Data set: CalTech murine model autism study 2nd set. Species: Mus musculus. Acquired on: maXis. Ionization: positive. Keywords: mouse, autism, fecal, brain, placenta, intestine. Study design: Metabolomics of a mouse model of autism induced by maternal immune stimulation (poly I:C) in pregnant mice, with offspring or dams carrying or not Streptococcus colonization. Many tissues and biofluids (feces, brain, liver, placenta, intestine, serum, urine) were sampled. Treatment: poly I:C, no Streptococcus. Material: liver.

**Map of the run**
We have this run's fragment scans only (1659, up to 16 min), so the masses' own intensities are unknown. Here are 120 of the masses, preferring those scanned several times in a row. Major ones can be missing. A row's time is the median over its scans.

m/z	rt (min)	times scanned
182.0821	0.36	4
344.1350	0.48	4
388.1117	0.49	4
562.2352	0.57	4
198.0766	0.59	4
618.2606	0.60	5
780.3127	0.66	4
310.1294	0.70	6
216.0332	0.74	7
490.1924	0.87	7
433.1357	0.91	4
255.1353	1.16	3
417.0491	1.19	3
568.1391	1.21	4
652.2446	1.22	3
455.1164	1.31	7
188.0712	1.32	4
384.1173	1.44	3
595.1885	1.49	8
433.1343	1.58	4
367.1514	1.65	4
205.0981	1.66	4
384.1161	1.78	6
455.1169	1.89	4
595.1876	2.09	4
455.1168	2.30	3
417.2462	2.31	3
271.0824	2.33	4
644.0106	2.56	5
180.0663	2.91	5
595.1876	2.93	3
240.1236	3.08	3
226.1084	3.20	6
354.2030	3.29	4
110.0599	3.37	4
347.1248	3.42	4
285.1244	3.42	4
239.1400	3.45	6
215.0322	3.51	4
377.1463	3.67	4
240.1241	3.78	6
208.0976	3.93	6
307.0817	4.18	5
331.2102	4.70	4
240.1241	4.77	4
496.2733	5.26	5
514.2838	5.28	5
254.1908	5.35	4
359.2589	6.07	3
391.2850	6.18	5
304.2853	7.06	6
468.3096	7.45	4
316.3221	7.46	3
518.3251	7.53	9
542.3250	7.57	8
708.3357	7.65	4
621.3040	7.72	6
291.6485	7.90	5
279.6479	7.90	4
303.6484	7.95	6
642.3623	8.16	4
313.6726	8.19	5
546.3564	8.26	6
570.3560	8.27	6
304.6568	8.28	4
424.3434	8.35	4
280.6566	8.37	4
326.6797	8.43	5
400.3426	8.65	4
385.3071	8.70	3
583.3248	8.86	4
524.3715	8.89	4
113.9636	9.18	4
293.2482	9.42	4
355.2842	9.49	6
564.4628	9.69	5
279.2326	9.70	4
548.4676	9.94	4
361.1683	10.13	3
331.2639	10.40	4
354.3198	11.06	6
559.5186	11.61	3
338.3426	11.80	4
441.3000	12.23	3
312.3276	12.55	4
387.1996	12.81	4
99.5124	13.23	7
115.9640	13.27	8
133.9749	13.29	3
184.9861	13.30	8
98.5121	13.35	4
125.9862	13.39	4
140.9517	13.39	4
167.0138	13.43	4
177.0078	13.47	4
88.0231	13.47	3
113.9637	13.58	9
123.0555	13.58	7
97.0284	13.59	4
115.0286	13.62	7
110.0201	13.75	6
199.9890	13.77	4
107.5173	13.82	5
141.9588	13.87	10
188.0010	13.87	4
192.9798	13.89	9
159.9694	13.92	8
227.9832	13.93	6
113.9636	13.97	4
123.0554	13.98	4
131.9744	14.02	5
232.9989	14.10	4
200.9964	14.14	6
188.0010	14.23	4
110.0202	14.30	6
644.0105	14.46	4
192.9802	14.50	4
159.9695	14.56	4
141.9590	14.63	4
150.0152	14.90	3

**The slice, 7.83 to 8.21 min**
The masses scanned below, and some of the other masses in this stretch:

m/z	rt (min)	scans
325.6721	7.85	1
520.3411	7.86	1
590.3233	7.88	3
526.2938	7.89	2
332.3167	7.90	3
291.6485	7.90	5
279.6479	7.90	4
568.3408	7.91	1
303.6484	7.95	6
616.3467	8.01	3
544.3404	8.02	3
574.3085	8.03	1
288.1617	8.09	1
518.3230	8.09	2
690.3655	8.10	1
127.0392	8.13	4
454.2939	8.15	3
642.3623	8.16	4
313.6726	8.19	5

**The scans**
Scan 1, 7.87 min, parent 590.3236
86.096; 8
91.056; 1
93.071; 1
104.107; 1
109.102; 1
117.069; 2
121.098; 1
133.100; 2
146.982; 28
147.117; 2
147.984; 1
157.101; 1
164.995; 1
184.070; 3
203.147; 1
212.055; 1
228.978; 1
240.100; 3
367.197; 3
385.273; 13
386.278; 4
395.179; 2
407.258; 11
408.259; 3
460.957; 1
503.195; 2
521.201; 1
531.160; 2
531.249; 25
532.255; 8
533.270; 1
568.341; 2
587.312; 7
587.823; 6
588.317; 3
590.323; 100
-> Tentatively the lipid LPC 22:6 (C30H50NO7P, [M+Na]+). (p = 0.64).
Fragment ions: 531.249 C27H41NaO7P+ (loss of C3H9N); 147.117 C11H15+; 146.982 C2H5NaO4P+; 109.102 C8H13+; 86.096 C5H12N+

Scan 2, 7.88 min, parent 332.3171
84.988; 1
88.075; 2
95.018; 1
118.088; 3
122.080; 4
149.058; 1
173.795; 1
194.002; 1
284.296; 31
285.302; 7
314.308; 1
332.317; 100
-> The ion is C19H42NO3+. A better scan would help confirm this. (p = 0.90).
Fragment ions: 332.317 precursor; 284.296 C18H38NO+ (loss of CH4O2)

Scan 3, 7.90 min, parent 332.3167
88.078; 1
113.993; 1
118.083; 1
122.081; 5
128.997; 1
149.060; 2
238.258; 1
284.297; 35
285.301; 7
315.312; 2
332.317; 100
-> C19H42NO3+; most likely C19H41NO3 as [M+H]+. No structure assigned. (p = 0.76).
Fragment ions: 332.317 precursor; 284.297 C18H38NO+ (loss of CH4O2); 122.081 C4H12NO3+
Candidates for C19H41NO3 [M+H]+, with the chance of each: CCCCCCCCCCCCCCC[N+]([O-])(CCO)CCO (in silico), p=20%; none of these, p=80%

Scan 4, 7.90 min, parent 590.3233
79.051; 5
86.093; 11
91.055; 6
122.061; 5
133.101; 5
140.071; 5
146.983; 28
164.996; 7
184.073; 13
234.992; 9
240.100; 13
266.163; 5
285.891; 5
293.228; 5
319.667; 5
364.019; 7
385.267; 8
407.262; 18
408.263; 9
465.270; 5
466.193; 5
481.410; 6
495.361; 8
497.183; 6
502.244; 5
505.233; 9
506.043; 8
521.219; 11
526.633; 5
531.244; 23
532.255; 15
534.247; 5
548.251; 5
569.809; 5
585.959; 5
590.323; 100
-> Tentatively the lipid LPC 22:6 (C30H50NO7P, [M+Na]+).

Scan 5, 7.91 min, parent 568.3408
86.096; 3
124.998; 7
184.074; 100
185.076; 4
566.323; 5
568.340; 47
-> Appears at about the same time as scan 1, and the two masses fit one molecule, C30H50NO7P, as [M+Na]+ there and [M+H]+ here. So this ion is probably C30H51NO7P+.
Fragment ions: 568.340 precursor; 184.074 C5H15NO4P+

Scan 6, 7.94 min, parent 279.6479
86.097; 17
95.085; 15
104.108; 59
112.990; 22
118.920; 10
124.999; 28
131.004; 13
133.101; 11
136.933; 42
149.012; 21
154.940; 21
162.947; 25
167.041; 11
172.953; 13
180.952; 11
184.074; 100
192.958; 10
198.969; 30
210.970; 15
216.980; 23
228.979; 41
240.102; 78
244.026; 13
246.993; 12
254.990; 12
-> Not annotated.

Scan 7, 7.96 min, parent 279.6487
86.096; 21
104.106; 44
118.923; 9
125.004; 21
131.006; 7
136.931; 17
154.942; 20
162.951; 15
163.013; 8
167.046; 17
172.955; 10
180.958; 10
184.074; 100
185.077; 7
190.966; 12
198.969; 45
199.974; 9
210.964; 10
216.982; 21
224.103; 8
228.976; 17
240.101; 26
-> Unassigned.

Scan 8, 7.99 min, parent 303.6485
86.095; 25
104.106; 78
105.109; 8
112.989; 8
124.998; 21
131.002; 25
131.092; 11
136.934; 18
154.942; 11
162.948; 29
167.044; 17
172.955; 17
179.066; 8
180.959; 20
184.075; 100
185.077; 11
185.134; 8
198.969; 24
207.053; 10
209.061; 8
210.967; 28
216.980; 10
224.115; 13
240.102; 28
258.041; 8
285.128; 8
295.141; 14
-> Low-mass fragments fit 86.095 C5H12N+.

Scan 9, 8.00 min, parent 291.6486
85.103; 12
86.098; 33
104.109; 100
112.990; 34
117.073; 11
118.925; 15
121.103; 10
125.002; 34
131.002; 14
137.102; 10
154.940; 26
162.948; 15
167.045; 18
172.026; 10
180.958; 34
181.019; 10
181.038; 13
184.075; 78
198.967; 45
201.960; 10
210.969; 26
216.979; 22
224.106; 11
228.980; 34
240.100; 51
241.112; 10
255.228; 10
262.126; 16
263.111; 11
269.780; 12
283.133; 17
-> Low-mass fragments fit 86.098 C5H12N+, 85.103 C6H13+.

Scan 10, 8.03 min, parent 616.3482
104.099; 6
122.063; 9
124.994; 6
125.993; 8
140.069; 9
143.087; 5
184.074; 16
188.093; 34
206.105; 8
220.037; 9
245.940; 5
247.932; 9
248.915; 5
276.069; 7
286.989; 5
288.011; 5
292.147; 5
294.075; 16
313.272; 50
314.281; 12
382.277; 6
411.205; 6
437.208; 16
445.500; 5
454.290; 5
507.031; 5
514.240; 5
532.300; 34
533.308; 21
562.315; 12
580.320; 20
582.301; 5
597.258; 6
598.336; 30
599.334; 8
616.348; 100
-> C27H55NO12P+; most likely C27H54NO12P as [M+H]+. No structure assigned. (p = 0.80). Class: Glycerophospholipids. A better scan would help confirm this.
Fragment ions: 616.348 precursor; 598.336 C27H53NO11P+ (loss of H2O); 582.301 C26H49NO11P+; 562.315 C27H49NO9P+ (loss of 3 H2O); 533.308 C23H50O11P+ (loss of C4H5NO); 514.240 C21H41NO11P+; 454.290 C21H45NO7P+; 288.011 C6H11NO10P+; 220.037 C7H11NO5P+; 188.093 C8H14NO4+; 184.074 C5H15NO4P+; 143.087 C11H11+
Candidates for C27H54NO12P [M+H]+, with the chance of each: CCCCCCCCCCCCCCCC(=O)OCC(O)COP(=O)(O)OCCNCC1(O)OCC(O)C(O)C1O, p=28%; CCCCCCCCCCCCCCCC(=O)OC(CO)COP(=O)(O)OCCNCC1(O)OCC(O)C(O)C1O, p=9%; none of these, p=63%

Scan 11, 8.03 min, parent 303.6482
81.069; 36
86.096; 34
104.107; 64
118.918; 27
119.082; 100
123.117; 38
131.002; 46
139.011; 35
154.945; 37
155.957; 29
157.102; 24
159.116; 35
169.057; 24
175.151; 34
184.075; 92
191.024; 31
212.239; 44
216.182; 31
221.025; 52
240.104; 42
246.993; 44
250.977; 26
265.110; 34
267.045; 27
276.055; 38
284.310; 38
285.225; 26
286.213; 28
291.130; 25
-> Low-mass fragments fit 86.096 C5H12N+.

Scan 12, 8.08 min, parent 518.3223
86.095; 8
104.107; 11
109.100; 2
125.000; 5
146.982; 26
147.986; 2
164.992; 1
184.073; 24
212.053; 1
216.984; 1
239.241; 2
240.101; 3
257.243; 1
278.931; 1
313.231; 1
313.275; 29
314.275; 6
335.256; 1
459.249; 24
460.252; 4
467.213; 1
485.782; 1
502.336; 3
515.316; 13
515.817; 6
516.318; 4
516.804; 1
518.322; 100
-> Lipid LPC 16:0 (C24H50NO7P, [M+Na]+); chains and positions are not fixed. (p = 0.93).
Fragment ions: 518.322 precursor; 459.249 C21H41NaO7P+ (loss of C3H9N); 313.275 C19H37O3+; 146.982 C2H5NaO4P+; 104.107 C5H14NO+; 86.095 C5H12N+

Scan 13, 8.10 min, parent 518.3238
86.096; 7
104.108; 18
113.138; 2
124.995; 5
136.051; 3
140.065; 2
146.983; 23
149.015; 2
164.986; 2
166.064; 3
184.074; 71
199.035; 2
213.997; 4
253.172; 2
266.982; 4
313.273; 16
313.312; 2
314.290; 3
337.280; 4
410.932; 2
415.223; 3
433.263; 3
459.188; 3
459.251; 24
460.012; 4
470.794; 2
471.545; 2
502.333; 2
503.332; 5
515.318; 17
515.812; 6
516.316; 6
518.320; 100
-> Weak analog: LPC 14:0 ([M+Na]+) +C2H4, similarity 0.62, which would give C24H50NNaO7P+. Mass differences fit C3H9N to 459.251. Low-mass fragments fit 104.108 C5H14NO+, 86.096 C5H12N+. Often a marker: 104.108 (choline); isomers are possible.

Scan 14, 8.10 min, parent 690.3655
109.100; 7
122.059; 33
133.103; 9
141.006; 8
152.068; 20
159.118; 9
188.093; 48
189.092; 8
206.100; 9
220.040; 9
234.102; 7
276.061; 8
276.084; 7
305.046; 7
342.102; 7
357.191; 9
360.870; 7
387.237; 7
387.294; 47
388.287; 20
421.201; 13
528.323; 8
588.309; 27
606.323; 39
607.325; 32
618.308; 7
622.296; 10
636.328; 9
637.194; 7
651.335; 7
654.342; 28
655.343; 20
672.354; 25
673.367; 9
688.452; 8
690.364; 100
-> Ranked ion formulas (unconfirmed): C40H52NO9+ 0.39. Mass differences fit H2O to 672.354, 2 H2O to 654.342. Low-mass fragments fit 159.118 C12H15+, 133.103 C10H13+.

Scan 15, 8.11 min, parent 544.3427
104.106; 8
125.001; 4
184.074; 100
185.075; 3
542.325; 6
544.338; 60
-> Tentatively the lipid LPC 20:4 (C28H50NO7P, [M+H]+). A better scan would help confirm this. (p = 0.69).
Fragment ions: 544.338 precursor; 184.074 C5H15NO4P+

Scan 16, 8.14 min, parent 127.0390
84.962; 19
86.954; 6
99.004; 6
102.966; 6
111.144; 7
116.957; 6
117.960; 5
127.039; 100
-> Ion formula probably C6H7O3+.

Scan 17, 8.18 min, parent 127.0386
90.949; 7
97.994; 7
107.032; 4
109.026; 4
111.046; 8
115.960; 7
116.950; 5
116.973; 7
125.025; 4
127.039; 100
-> Ion formula probably C6H7O3+.

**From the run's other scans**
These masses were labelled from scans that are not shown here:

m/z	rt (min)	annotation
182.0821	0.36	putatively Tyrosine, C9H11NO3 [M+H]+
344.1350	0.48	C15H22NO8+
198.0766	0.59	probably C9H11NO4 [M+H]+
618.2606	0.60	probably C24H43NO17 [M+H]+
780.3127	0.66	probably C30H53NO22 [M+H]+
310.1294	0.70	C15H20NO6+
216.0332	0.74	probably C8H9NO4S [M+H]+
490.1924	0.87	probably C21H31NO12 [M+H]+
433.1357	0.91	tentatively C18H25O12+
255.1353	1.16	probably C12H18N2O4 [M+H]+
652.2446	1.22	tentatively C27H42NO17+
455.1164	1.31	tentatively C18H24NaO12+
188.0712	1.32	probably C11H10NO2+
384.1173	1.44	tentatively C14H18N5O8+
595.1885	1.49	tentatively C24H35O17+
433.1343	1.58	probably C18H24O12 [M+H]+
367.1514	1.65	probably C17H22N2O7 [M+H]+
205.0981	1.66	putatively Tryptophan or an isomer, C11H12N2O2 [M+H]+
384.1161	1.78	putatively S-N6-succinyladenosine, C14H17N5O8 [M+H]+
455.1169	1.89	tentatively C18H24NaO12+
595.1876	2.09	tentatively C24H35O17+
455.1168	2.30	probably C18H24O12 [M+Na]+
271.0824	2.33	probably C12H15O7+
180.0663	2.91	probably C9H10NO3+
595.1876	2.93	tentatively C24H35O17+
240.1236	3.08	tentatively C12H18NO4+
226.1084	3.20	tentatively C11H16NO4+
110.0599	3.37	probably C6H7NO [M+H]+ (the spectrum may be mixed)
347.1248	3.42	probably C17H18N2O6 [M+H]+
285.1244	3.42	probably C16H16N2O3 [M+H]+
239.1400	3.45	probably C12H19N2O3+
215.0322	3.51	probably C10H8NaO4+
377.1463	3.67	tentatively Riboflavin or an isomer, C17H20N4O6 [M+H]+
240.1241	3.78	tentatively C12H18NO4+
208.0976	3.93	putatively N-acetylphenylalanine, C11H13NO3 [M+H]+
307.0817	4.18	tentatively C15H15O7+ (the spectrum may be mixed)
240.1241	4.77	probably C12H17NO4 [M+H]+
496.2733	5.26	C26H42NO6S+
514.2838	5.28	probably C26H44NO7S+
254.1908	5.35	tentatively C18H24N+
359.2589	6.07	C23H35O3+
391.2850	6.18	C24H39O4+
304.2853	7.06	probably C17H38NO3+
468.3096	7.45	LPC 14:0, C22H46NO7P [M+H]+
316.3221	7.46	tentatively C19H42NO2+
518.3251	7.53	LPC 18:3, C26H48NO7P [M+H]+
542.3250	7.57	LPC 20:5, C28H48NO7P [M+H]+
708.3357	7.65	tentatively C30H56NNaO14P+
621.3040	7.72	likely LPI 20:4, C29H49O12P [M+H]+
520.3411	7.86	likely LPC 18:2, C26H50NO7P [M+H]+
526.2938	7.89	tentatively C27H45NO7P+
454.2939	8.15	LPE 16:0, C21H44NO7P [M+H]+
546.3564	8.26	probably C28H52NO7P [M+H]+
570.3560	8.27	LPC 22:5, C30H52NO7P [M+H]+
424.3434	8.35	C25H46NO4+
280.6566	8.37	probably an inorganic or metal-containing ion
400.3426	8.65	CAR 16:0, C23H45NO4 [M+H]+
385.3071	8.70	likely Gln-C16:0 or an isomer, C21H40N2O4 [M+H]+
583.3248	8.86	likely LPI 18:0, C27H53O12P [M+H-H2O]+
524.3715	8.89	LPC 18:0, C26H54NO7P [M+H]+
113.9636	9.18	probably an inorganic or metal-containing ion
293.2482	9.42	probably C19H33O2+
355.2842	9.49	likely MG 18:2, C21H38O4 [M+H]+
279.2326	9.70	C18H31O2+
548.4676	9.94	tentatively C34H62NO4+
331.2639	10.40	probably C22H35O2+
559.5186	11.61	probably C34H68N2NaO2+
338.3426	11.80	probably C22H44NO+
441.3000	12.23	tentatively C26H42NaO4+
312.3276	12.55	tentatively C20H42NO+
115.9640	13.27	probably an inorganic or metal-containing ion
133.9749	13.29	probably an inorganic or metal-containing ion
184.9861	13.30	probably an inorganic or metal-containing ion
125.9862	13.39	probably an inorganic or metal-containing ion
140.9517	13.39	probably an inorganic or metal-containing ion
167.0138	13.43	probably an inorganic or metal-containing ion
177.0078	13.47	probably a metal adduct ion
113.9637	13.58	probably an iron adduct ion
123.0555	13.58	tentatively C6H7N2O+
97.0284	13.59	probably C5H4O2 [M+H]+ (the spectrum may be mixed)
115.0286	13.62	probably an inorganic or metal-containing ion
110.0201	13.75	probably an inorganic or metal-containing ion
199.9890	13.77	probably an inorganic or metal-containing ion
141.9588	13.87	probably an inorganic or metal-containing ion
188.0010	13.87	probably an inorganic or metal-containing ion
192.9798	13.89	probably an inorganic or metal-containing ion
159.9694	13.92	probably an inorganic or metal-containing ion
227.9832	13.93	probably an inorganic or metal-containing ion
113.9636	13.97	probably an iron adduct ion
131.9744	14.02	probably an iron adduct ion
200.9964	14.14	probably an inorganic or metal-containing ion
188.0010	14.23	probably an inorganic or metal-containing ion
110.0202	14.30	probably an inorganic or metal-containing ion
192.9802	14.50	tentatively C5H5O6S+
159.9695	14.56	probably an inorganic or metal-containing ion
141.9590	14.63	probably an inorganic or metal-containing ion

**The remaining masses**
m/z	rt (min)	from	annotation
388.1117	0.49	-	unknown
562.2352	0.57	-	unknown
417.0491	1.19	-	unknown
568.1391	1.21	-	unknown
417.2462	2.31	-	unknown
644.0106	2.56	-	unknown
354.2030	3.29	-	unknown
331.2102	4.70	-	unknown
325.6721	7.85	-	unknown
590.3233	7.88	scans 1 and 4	tentatively LPC 22:6, C30H50NO7P [M+Na]+
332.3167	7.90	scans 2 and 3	probably C19H41NO3 [M+H]+
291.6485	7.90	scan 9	unknown
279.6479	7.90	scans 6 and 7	unknown
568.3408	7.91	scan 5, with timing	probably [M+H]+ of the molecule that gives 590.3233 (tentatively LPC 22:6)
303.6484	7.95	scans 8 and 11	unknown
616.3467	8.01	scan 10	probably C27H54NO12P [M+H]+
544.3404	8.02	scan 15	tentatively LPC 20:4, C28H50NO7P [M+H]+
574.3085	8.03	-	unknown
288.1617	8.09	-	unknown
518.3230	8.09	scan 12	LPC 16:0, C24H50NO7P [M+Na]+
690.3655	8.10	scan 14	unknown
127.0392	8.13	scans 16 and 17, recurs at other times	tentatively C6H7O3+ (perhaps background, or a peak's tail)
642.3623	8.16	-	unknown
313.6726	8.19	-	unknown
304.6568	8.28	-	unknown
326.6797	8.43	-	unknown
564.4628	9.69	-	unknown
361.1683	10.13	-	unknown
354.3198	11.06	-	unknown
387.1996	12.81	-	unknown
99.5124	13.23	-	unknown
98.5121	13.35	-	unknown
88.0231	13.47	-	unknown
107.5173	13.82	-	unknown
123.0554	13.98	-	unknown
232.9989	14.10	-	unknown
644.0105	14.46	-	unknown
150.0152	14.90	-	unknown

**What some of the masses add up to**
- At 7.88 min, 2 masses probably come from one molecule, tentatively LPC 22:6 (C30H50NO7P): 590.3233 [M+Na]+ and 568.3408 [M+H]+.